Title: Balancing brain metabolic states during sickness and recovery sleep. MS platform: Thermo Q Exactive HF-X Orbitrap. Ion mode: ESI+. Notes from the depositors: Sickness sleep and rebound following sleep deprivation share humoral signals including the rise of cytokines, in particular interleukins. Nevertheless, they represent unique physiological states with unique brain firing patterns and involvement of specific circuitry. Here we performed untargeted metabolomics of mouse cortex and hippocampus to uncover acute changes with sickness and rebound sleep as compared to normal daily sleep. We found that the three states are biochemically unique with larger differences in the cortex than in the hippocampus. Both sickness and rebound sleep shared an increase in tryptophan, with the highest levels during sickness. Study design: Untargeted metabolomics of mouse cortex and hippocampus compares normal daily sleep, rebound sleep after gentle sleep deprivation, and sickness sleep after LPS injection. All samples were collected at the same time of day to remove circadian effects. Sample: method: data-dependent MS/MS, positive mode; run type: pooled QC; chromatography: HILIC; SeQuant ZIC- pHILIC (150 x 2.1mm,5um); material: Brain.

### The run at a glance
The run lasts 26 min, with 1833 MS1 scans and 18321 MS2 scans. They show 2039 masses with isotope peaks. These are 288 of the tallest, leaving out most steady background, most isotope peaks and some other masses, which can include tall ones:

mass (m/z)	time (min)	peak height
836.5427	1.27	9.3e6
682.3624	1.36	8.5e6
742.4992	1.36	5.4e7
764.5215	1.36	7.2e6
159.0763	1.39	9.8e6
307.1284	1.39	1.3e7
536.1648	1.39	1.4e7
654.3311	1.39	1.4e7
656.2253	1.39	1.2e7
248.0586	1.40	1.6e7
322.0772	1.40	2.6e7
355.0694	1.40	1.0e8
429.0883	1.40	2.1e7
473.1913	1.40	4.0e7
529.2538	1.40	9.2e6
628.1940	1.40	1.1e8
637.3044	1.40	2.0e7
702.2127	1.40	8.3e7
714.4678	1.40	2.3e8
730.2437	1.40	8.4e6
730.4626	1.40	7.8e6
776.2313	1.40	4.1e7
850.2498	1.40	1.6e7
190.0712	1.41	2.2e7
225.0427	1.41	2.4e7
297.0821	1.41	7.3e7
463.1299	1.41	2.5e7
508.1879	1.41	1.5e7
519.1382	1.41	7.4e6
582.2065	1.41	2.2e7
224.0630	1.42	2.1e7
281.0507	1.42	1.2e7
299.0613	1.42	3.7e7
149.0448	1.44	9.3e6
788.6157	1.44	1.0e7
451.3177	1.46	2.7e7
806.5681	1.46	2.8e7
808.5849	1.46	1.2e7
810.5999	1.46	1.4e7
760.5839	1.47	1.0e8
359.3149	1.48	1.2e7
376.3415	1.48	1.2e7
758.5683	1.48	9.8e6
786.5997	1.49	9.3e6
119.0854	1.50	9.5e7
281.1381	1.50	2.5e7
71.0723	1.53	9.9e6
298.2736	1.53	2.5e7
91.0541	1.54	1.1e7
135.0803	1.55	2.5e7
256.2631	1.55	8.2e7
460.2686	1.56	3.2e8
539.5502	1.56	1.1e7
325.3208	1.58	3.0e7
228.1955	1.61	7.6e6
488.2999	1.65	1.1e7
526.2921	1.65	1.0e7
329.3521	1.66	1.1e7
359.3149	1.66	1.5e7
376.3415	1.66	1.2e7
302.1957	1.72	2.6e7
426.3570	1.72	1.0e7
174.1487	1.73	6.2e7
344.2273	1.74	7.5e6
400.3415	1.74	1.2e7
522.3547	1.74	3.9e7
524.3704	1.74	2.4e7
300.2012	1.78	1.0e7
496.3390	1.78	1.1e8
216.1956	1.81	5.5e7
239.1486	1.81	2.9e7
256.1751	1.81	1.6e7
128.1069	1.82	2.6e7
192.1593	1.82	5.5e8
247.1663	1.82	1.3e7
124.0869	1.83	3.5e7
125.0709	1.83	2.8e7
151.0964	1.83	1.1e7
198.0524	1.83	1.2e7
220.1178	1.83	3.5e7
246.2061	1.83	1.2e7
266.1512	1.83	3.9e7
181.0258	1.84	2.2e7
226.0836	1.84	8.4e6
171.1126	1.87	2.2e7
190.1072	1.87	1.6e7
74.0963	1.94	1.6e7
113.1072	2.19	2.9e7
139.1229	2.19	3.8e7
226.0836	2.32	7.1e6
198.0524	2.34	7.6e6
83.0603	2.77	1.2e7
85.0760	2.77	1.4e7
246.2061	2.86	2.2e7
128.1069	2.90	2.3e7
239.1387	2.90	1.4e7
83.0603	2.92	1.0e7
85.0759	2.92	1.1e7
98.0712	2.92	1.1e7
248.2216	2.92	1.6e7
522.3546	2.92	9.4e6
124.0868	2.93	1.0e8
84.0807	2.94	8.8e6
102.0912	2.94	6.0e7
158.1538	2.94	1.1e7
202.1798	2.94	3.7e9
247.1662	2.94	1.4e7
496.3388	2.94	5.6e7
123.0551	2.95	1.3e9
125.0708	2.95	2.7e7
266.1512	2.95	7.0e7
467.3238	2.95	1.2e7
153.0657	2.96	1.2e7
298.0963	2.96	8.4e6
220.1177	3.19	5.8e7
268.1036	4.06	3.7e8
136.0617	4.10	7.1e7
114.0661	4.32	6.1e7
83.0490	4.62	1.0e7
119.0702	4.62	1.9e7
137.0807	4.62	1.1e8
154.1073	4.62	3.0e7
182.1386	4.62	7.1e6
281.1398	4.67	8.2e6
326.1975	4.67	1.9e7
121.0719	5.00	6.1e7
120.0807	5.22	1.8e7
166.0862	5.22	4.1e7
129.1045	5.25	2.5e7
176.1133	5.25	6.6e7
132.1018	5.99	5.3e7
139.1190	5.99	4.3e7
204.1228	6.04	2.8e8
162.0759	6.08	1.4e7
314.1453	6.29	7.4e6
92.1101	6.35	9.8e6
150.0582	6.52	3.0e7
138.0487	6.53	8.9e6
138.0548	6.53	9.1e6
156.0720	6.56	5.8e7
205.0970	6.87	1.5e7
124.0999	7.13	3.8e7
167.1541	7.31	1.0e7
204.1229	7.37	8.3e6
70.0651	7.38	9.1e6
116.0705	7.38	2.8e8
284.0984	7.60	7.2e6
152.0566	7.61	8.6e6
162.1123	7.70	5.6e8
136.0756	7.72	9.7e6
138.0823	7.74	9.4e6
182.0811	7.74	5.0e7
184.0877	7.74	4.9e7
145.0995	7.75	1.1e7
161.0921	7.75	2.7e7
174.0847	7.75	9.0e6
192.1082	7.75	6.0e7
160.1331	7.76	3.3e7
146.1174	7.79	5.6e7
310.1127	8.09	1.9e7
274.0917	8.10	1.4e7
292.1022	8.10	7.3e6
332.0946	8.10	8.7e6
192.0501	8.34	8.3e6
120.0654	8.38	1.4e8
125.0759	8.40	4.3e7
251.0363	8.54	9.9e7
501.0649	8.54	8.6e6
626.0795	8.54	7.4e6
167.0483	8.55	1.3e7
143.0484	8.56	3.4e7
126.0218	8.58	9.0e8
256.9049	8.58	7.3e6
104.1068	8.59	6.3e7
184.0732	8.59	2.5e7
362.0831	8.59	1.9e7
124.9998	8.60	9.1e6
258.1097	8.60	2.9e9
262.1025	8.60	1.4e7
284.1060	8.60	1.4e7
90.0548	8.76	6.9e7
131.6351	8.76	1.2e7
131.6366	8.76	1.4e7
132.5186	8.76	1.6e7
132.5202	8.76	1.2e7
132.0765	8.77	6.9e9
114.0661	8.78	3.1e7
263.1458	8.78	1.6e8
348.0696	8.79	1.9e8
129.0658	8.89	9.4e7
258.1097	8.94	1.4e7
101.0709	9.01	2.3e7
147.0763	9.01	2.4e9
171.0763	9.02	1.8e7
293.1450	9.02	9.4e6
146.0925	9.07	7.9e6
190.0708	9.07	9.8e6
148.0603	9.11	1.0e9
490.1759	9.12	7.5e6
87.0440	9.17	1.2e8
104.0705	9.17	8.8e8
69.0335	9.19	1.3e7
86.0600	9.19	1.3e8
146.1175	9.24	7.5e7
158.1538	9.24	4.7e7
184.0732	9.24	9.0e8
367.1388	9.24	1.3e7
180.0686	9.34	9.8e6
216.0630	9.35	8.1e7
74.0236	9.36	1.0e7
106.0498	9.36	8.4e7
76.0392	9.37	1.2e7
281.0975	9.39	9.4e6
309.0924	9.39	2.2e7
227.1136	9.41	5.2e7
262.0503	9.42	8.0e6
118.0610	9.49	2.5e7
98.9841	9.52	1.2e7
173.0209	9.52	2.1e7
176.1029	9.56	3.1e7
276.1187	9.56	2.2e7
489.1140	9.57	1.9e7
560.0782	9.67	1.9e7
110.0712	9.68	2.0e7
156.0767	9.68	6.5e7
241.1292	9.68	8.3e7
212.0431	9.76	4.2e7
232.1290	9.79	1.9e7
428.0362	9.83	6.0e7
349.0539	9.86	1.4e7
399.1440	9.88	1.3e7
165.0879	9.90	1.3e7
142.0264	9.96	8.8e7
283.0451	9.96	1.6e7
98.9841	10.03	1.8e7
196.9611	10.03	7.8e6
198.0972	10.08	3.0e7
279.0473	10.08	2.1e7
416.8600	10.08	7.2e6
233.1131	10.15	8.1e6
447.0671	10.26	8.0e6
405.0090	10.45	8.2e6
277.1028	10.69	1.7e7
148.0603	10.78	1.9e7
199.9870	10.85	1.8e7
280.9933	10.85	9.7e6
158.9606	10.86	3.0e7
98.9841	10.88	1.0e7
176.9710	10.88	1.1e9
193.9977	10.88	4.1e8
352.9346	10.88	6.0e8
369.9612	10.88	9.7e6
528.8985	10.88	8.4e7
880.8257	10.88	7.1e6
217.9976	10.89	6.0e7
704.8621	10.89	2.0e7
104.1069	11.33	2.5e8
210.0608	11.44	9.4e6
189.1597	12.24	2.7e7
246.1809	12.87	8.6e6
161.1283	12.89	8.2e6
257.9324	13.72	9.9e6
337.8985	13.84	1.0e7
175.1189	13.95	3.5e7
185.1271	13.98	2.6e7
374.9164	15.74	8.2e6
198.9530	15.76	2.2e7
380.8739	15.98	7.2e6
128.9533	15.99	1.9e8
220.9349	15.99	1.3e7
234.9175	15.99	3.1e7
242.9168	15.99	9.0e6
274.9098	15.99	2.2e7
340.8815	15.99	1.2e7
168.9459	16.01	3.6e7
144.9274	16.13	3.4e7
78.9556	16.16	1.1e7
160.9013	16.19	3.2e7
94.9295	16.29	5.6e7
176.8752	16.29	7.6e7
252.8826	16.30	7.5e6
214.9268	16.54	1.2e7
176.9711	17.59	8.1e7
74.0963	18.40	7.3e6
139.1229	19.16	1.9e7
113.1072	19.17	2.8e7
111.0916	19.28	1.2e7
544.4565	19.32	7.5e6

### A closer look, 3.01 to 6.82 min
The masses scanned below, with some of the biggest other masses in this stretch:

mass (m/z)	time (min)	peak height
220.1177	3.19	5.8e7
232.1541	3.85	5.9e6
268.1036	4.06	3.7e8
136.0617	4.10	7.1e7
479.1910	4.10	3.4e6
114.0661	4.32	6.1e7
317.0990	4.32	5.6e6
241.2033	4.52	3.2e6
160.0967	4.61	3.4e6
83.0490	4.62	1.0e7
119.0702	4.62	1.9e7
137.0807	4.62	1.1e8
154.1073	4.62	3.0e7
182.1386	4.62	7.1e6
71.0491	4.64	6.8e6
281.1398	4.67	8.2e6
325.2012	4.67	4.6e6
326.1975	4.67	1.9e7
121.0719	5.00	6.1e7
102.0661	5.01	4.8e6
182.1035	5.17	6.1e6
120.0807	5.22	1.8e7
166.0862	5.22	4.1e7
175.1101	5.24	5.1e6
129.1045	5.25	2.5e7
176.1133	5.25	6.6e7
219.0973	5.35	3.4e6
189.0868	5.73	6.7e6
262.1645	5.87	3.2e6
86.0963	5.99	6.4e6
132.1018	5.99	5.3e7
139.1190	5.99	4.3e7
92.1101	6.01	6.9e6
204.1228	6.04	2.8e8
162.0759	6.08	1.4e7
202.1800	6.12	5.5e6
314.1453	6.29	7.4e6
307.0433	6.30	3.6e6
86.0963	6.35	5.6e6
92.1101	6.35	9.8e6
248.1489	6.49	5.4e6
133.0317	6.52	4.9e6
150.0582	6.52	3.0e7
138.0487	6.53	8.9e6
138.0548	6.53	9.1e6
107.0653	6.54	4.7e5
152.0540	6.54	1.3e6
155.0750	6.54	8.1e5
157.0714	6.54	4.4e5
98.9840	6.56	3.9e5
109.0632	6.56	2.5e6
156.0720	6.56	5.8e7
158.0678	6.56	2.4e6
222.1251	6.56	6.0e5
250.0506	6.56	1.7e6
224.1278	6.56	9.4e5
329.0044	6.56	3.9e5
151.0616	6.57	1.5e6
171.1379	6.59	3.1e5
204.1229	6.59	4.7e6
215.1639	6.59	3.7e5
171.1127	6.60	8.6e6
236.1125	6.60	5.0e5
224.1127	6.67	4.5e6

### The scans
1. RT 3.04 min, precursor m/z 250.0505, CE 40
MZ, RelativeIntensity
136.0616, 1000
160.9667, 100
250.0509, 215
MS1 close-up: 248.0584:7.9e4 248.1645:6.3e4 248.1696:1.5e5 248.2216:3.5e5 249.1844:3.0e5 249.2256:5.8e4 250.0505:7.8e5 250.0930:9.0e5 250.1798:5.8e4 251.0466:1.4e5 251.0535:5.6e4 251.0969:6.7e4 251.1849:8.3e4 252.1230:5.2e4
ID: Tentative composition C7H17KNO4S+. This ion alone may not settle the call. The spectrum may be mixed.

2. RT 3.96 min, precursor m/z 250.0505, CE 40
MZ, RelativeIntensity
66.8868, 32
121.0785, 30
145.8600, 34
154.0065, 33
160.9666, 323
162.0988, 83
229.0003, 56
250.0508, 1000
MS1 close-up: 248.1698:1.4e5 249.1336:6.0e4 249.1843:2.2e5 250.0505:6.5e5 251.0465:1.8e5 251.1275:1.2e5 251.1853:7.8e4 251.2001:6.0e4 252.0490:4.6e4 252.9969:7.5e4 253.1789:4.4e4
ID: Tentative composition C7H17KNO4S+. This ion alone may not settle the call.
Annotated peaks:
  160.9666: C3H6KO3S+ (loss of C4H11NO)
  250.0508: precursor

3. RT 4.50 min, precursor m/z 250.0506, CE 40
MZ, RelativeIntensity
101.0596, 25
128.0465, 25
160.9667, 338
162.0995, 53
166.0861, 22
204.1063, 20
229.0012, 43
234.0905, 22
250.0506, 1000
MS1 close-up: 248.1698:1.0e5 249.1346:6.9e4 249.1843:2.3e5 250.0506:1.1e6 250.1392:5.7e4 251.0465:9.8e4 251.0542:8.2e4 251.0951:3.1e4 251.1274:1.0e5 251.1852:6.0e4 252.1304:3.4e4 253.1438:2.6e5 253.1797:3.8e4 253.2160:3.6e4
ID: By mass alone: 101.0596 C5H9O2+. Formula: undetermined. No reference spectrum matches.

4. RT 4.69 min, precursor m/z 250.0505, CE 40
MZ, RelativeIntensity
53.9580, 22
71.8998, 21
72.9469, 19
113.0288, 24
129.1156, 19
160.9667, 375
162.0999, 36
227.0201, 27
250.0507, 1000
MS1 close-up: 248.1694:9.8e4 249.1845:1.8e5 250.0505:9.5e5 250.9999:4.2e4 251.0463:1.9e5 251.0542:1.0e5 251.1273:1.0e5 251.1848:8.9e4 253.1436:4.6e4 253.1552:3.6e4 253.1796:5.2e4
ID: Reads as inorganic or metal-containing ion.

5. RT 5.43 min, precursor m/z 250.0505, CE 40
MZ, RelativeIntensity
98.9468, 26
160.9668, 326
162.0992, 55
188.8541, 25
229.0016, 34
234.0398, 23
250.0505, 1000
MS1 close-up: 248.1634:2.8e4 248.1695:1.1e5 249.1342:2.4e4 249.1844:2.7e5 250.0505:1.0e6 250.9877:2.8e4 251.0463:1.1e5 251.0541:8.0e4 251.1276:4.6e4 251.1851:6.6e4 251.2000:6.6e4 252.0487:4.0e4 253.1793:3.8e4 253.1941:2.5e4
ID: Ion formula C7H17KNO4S+; adduct and structure open. This ion alone may not settle the call.
Annotated peaks:
  98.9468: CKO3+
  160.9668: C3H6KO3S+ (loss of C4H11NO)
  250.0505: precursor

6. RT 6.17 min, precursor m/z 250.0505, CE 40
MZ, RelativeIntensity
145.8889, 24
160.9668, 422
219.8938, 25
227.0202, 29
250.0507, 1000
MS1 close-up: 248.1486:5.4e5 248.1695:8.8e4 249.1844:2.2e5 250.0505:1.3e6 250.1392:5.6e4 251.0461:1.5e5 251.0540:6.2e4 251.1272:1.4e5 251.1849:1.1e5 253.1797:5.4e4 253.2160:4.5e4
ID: Tentative composition C7H17KNO4S+. This ion alone may not settle the call.
Annotated peaks:
  160.9668: C3H6KO3S+ (loss of C4H11NO)
  250.0507: precursor

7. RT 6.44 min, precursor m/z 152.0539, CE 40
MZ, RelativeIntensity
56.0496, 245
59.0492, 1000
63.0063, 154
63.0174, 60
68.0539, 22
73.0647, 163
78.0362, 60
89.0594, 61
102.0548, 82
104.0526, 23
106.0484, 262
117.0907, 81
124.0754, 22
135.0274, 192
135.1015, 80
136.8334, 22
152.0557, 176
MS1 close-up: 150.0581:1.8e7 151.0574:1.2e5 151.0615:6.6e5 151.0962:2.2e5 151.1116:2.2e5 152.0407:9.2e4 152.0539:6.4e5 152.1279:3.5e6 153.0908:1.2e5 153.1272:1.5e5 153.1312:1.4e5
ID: By mass alone: 102.0548 C4H8NO2+, 89.0594 C4H9O2+, 73.0647 C4H9O+. Formula: undetermined. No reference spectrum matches. The spectrum may be mixed.

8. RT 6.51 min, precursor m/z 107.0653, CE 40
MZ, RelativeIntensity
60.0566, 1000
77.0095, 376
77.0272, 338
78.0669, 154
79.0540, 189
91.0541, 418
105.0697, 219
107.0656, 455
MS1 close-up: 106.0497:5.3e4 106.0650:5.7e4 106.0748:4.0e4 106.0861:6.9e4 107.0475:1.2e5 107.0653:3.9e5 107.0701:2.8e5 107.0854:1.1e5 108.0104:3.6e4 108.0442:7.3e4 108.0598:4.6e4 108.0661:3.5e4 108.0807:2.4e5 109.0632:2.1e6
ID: Formula: undetermined. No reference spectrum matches. The spectrum may be mixed.

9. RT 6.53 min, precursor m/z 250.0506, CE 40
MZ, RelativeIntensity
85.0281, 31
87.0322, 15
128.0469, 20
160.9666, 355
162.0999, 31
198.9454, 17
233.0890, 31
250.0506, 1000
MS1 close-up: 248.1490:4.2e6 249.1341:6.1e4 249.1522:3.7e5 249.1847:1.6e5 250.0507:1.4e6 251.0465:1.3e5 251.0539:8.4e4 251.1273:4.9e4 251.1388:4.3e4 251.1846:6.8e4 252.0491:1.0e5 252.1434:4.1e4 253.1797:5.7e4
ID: Ion formula C7H17KNO4S+; adduct and structure open. This ion alone may not settle the call.
Annotated peaks:
  85.0281: C4H5O2+
  128.0469: C4H11KNO+
  160.9666: C3H6KO3S+ (loss of C4H11NO)
  250.0506: precursor

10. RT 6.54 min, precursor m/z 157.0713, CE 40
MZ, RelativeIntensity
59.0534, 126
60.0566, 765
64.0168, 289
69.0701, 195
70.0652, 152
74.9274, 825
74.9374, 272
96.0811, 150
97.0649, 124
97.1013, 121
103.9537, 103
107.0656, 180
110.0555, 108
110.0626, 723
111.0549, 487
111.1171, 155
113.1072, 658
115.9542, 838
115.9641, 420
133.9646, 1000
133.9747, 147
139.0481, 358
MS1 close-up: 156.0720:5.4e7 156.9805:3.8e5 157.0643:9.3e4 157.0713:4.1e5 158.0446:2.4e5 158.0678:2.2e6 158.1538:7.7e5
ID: By mass alone: 111.0549 C5H7N2O+. Formula: undetermined. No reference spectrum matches. The spectrum may be mixed.

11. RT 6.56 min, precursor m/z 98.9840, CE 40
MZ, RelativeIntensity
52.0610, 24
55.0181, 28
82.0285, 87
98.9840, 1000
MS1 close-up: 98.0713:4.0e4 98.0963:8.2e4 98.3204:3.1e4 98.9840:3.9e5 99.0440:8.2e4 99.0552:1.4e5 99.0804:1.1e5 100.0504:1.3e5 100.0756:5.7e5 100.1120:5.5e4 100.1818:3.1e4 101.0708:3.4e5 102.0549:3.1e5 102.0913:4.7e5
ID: Tentative composition H4O4P+. Possibly formed in the source.

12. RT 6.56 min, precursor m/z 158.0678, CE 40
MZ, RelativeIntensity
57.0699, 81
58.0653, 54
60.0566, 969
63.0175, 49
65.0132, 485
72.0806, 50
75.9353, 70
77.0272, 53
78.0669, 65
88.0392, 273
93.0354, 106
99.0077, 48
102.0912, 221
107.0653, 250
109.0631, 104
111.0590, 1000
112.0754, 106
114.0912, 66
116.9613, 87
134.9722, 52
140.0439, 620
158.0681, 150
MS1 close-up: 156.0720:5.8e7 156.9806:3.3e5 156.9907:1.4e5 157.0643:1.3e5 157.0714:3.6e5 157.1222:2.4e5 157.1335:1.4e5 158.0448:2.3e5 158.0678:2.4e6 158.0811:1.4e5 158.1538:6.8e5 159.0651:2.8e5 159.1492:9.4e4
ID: By mass alone: 112.0754 C6H10NO+, 88.0392 C3H6NO2+. Formula: undetermined. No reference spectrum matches.

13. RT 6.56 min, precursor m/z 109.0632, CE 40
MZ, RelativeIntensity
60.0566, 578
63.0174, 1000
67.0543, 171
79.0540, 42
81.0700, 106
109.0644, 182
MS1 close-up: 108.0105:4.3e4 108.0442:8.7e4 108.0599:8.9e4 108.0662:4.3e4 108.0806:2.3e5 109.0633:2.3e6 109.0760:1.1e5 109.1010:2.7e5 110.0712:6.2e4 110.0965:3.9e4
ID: Tentative composition C7H9O+.

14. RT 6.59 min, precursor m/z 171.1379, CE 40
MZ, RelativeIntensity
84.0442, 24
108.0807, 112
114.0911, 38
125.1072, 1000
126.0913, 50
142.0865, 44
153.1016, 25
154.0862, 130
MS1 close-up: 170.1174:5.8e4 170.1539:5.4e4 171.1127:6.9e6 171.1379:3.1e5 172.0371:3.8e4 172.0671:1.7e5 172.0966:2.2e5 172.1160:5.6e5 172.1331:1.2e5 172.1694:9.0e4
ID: Tentative composition C10H19O2+. The spectrum may be mixed.

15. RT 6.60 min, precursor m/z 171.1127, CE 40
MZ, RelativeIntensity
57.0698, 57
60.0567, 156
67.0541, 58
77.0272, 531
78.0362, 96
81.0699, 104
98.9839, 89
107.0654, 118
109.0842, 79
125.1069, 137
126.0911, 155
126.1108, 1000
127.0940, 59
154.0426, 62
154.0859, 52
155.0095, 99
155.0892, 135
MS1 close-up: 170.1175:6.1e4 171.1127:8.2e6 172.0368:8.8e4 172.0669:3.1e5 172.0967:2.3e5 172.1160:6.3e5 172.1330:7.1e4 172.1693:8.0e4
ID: Ion C8H15N2O2+, likely [M+H]+ of C8H14N2O2; structure open. Much of the strong signal is not assigned to this ion.

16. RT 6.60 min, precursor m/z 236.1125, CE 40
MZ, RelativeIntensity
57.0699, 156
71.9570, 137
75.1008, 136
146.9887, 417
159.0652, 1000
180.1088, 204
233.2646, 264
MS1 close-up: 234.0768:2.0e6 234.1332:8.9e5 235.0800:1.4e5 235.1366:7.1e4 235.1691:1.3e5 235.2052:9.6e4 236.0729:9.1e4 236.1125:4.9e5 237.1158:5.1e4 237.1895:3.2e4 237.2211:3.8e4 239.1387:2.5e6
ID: Tentatively triacetin, CC(=O)OCC(COC(C)=O)OC(C)=O (C9H14O6, [M+NH4]+).

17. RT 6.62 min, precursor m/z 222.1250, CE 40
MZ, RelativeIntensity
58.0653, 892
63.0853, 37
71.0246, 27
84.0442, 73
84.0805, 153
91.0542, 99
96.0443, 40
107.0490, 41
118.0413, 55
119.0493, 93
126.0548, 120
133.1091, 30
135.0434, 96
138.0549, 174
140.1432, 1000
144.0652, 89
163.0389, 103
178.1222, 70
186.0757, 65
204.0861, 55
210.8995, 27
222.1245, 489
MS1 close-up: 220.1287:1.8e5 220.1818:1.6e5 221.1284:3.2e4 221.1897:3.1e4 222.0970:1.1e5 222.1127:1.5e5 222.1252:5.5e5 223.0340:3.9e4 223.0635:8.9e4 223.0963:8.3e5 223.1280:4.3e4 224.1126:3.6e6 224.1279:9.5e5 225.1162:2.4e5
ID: By mass alone: 140.1432 C9H18N+, 138.0549 C7H8NO2+, 126.0548 C6H8NO2+, 91.0542 C7H7+, 84.0805 C5H10N+, 84.0442 C4H6NO+, 58.0653 C3H8N+. Possible markers: 84.0805 (lysine or pipecolate immonium). Formula candidates: C10H21ClNO2+ 0.10. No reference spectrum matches.

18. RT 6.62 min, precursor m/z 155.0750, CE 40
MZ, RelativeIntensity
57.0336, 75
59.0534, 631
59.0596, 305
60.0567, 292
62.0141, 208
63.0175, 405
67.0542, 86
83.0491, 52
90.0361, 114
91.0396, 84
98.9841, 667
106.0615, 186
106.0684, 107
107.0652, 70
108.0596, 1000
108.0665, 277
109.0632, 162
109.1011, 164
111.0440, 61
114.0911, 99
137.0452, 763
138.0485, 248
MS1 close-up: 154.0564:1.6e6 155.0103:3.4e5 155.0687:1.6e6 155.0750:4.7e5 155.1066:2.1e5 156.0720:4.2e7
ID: By mass alone: 109.1011 C8H13+. Formula: undetermined. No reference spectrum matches. The spectrum may be mixed.

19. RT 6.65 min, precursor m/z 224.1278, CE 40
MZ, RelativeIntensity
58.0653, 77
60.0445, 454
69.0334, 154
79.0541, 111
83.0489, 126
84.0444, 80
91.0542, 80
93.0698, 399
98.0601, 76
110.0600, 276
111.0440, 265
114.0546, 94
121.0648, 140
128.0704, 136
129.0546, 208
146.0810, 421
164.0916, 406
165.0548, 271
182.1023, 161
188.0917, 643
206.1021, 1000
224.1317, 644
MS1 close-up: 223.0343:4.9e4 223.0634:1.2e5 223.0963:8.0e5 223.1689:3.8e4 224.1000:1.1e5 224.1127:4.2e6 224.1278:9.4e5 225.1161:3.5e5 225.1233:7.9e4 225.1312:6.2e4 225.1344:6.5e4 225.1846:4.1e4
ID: Neutral losses: C6H6 to 146.0810. By mass alone: 146.0810 C6H12NO3+, 129.0546 C6H9O3+, 128.0704 C6H10NO2+, 121.0648 C8H9O+, 114.0546 C5H8NO2+, 111.0440 C6H7O2+, 110.0600 C6H8NO+, 98.0601 C5H8NO+, 93.0698 C7H9+, 91.0542 C7H7+, 84.0444 C4H6NO+, 83.0489 C5H7O+, 79.0541 C6H7+, 69.0334 C4H5O+, 60.0445 C2H6NO+, 58.0653 C3H8N+. Formula: undetermined. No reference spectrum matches. The spectrum may be mixed.

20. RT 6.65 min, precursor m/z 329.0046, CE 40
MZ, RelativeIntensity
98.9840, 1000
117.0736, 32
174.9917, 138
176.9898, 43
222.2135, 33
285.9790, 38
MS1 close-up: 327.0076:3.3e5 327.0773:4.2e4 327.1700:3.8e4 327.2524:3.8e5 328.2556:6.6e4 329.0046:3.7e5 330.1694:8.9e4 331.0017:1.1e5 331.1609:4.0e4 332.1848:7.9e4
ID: Tentative composition C9H19Cl3O4P+. The selected precursor is its M+2 isotope peak.

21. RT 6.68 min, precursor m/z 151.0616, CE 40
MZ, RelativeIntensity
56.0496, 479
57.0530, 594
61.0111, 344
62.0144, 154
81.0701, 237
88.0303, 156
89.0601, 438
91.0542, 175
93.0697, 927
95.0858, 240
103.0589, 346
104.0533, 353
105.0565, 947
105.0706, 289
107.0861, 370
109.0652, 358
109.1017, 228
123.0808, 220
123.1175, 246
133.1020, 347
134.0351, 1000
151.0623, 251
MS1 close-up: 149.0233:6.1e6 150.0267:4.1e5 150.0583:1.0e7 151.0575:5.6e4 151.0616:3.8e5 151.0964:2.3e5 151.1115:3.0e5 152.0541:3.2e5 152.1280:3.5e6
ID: Ion formula C5H12NO2S+; adduct and structure open. The selected precursor is its M+1 isotope peak. The spectrum may be mixed.

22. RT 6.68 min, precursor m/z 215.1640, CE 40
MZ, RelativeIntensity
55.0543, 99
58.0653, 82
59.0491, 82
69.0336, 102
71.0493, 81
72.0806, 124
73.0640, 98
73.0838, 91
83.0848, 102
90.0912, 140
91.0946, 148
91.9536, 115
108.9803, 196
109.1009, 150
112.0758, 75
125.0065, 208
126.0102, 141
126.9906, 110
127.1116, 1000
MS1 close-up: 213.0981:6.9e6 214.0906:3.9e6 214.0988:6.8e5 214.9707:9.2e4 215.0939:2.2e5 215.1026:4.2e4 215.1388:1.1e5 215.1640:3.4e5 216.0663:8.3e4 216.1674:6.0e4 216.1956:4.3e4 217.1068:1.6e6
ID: Tentative composition C12H23O3+. The call may need more than this one scan. The spectrum may be mixed.
Annotated peaks:
  55.0543: C4H7+
  59.0491: C3H7O+
  69.0336: C4H5O+
  71.0493: C4H7O+
  73.0640: C4H9O+
  83.0848: C6H11+
  109.1009: C8H13+
  127.1116: C8H15O+ (loss of C4H8O2)

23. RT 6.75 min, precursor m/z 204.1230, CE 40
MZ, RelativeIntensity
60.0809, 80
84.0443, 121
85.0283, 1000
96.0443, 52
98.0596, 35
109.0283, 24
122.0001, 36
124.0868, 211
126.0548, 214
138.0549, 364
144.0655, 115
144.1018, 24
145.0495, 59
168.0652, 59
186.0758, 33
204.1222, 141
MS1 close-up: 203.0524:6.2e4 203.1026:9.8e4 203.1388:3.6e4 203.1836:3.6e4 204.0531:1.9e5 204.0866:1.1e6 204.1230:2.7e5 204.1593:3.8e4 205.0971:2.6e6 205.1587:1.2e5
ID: [M]+ of C9H18NO4; a weak lead is Acetylcarnitine, CC(=O)OC(CC(=O)O)C[N+](C)(C)C or something close to it. The spectrum may be mixed.
Annotated peaks:
  60.0809: C3H10N+
  84.0443: C4H6NO+
  85.0283: C4H5O2+
  96.0443: C5H6NO+
  126.0548: C6H8NO2+
  138.0549: C7H8NO2+
  144.0655: C6H10NO3+ (loss of C3H8O)
  145.0495: C6H9O4+ (loss of C3H9N)
  204.1222: precursor

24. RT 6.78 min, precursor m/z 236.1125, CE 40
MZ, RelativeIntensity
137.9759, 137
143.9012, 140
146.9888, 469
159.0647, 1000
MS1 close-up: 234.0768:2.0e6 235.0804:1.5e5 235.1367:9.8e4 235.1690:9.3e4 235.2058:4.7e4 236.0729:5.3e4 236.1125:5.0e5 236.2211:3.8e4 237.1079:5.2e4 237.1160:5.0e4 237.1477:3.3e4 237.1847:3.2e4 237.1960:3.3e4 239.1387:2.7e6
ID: [M+NH4]+ of C9H14O6; a weak lead is triacetin, CC(=O)OCC(COC(C)=O)OC(C)=O or something close to it.
Annotated peaks:
  159.0647: C7H11O4+ (loss of C2H7NO2)
Chance of each structure for C9H14O6 [M+NH4]+:
  41% triacetin, CC(=O)OCC(COC(C)=O)OC(C)=O
  59% none of these

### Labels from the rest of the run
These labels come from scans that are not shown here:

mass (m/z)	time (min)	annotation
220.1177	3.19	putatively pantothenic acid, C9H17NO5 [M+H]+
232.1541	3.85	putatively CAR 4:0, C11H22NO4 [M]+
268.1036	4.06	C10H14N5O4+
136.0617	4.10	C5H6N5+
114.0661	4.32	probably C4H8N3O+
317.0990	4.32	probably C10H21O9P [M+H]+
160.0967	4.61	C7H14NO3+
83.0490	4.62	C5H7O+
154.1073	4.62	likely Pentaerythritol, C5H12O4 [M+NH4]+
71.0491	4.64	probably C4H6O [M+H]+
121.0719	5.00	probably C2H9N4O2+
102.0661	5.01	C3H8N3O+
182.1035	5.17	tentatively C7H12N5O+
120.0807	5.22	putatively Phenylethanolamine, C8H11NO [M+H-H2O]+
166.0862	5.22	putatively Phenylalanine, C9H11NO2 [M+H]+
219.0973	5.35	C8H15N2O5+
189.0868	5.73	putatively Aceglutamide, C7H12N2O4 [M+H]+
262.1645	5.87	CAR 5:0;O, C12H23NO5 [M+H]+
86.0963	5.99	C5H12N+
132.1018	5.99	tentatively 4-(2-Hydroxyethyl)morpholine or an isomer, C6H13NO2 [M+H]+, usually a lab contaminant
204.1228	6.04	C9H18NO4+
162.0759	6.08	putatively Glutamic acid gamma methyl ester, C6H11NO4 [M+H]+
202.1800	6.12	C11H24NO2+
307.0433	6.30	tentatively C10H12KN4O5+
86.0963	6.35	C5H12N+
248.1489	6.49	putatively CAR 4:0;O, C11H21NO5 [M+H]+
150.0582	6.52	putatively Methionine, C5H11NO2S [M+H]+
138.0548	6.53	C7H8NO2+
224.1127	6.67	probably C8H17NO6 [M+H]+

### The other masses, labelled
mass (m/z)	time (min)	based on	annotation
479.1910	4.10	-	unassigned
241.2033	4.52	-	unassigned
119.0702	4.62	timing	probably [M+H-H2O]+ of the molecule that gives 154.1073 (likely Pentaerythritol)
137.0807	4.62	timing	probably [M+H]+ of the molecule that gives 154.1073 (likely Pentaerythritol)
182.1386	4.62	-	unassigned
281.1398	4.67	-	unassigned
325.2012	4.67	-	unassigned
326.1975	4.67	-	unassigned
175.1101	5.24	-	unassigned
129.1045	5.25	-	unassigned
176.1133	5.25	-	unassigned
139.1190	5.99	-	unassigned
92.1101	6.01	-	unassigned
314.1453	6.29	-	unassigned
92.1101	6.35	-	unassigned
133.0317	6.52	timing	probably [M+H-NH3]+ of the molecule that gives 150.0582 (putatively Methionine)
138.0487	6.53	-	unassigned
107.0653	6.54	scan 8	unassigned
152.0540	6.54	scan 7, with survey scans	probably an isotope peak of 150.0582
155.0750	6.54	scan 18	unassigned
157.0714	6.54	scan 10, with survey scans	probably an isotope peak of 155.0750
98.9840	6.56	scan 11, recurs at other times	tentatively H4O4P+ (perhaps background, or a peak's tail)
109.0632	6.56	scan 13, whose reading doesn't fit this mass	unassigned
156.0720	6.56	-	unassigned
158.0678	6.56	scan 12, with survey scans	probably an isotope peak of 156.0720
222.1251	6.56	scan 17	unassigned
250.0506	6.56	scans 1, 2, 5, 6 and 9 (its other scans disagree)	tentatively C7H17KNO4S+ (the spectrum may be mixed)
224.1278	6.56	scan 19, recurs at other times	unassigned (perhaps background, or a peak's tail)
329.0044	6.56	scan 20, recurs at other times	perhaps an isotope peak of C9H19Cl3O4P+ (perhaps background, or a peak's tail)
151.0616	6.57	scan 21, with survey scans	probably an isotope peak of 150.0582
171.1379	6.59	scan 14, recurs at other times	tentatively C10H19O2+ (the spectrum may be mixed) (perhaps background, or a peak's tail)
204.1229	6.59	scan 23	tentatively Acetylcarnitine or an isomer, C9H18NO4 [M]+ (the spectrum may be mixed)
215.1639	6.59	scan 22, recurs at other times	tentatively C12H23O3+ (the spectrum may be mixed) (perhaps background, or a peak's tail)
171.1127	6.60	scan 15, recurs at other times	probably C8H14N2O2 [M+H]+ (the spectrum may be mixed) (perhaps background, or a peak's tail)
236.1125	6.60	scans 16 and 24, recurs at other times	tentatively triacetin, C9H14O6 [M+NH4]+ (perhaps background, or a peak's tail)

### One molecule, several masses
- At 4.62 min, 3 masses probably come from one molecule, likely Pentaerythritol (C5H12O4): 154.1073 [M+NH4]+, 137.0807 [M+H]+ and 119.0702 [M+H-H2O]+.
- At 6.52 min, 2 masses probably come from one molecule, putatively Methionine (C5H11NO2S): 150.0582 [M+H]+ and 133.0317 [M+H-NH3]+.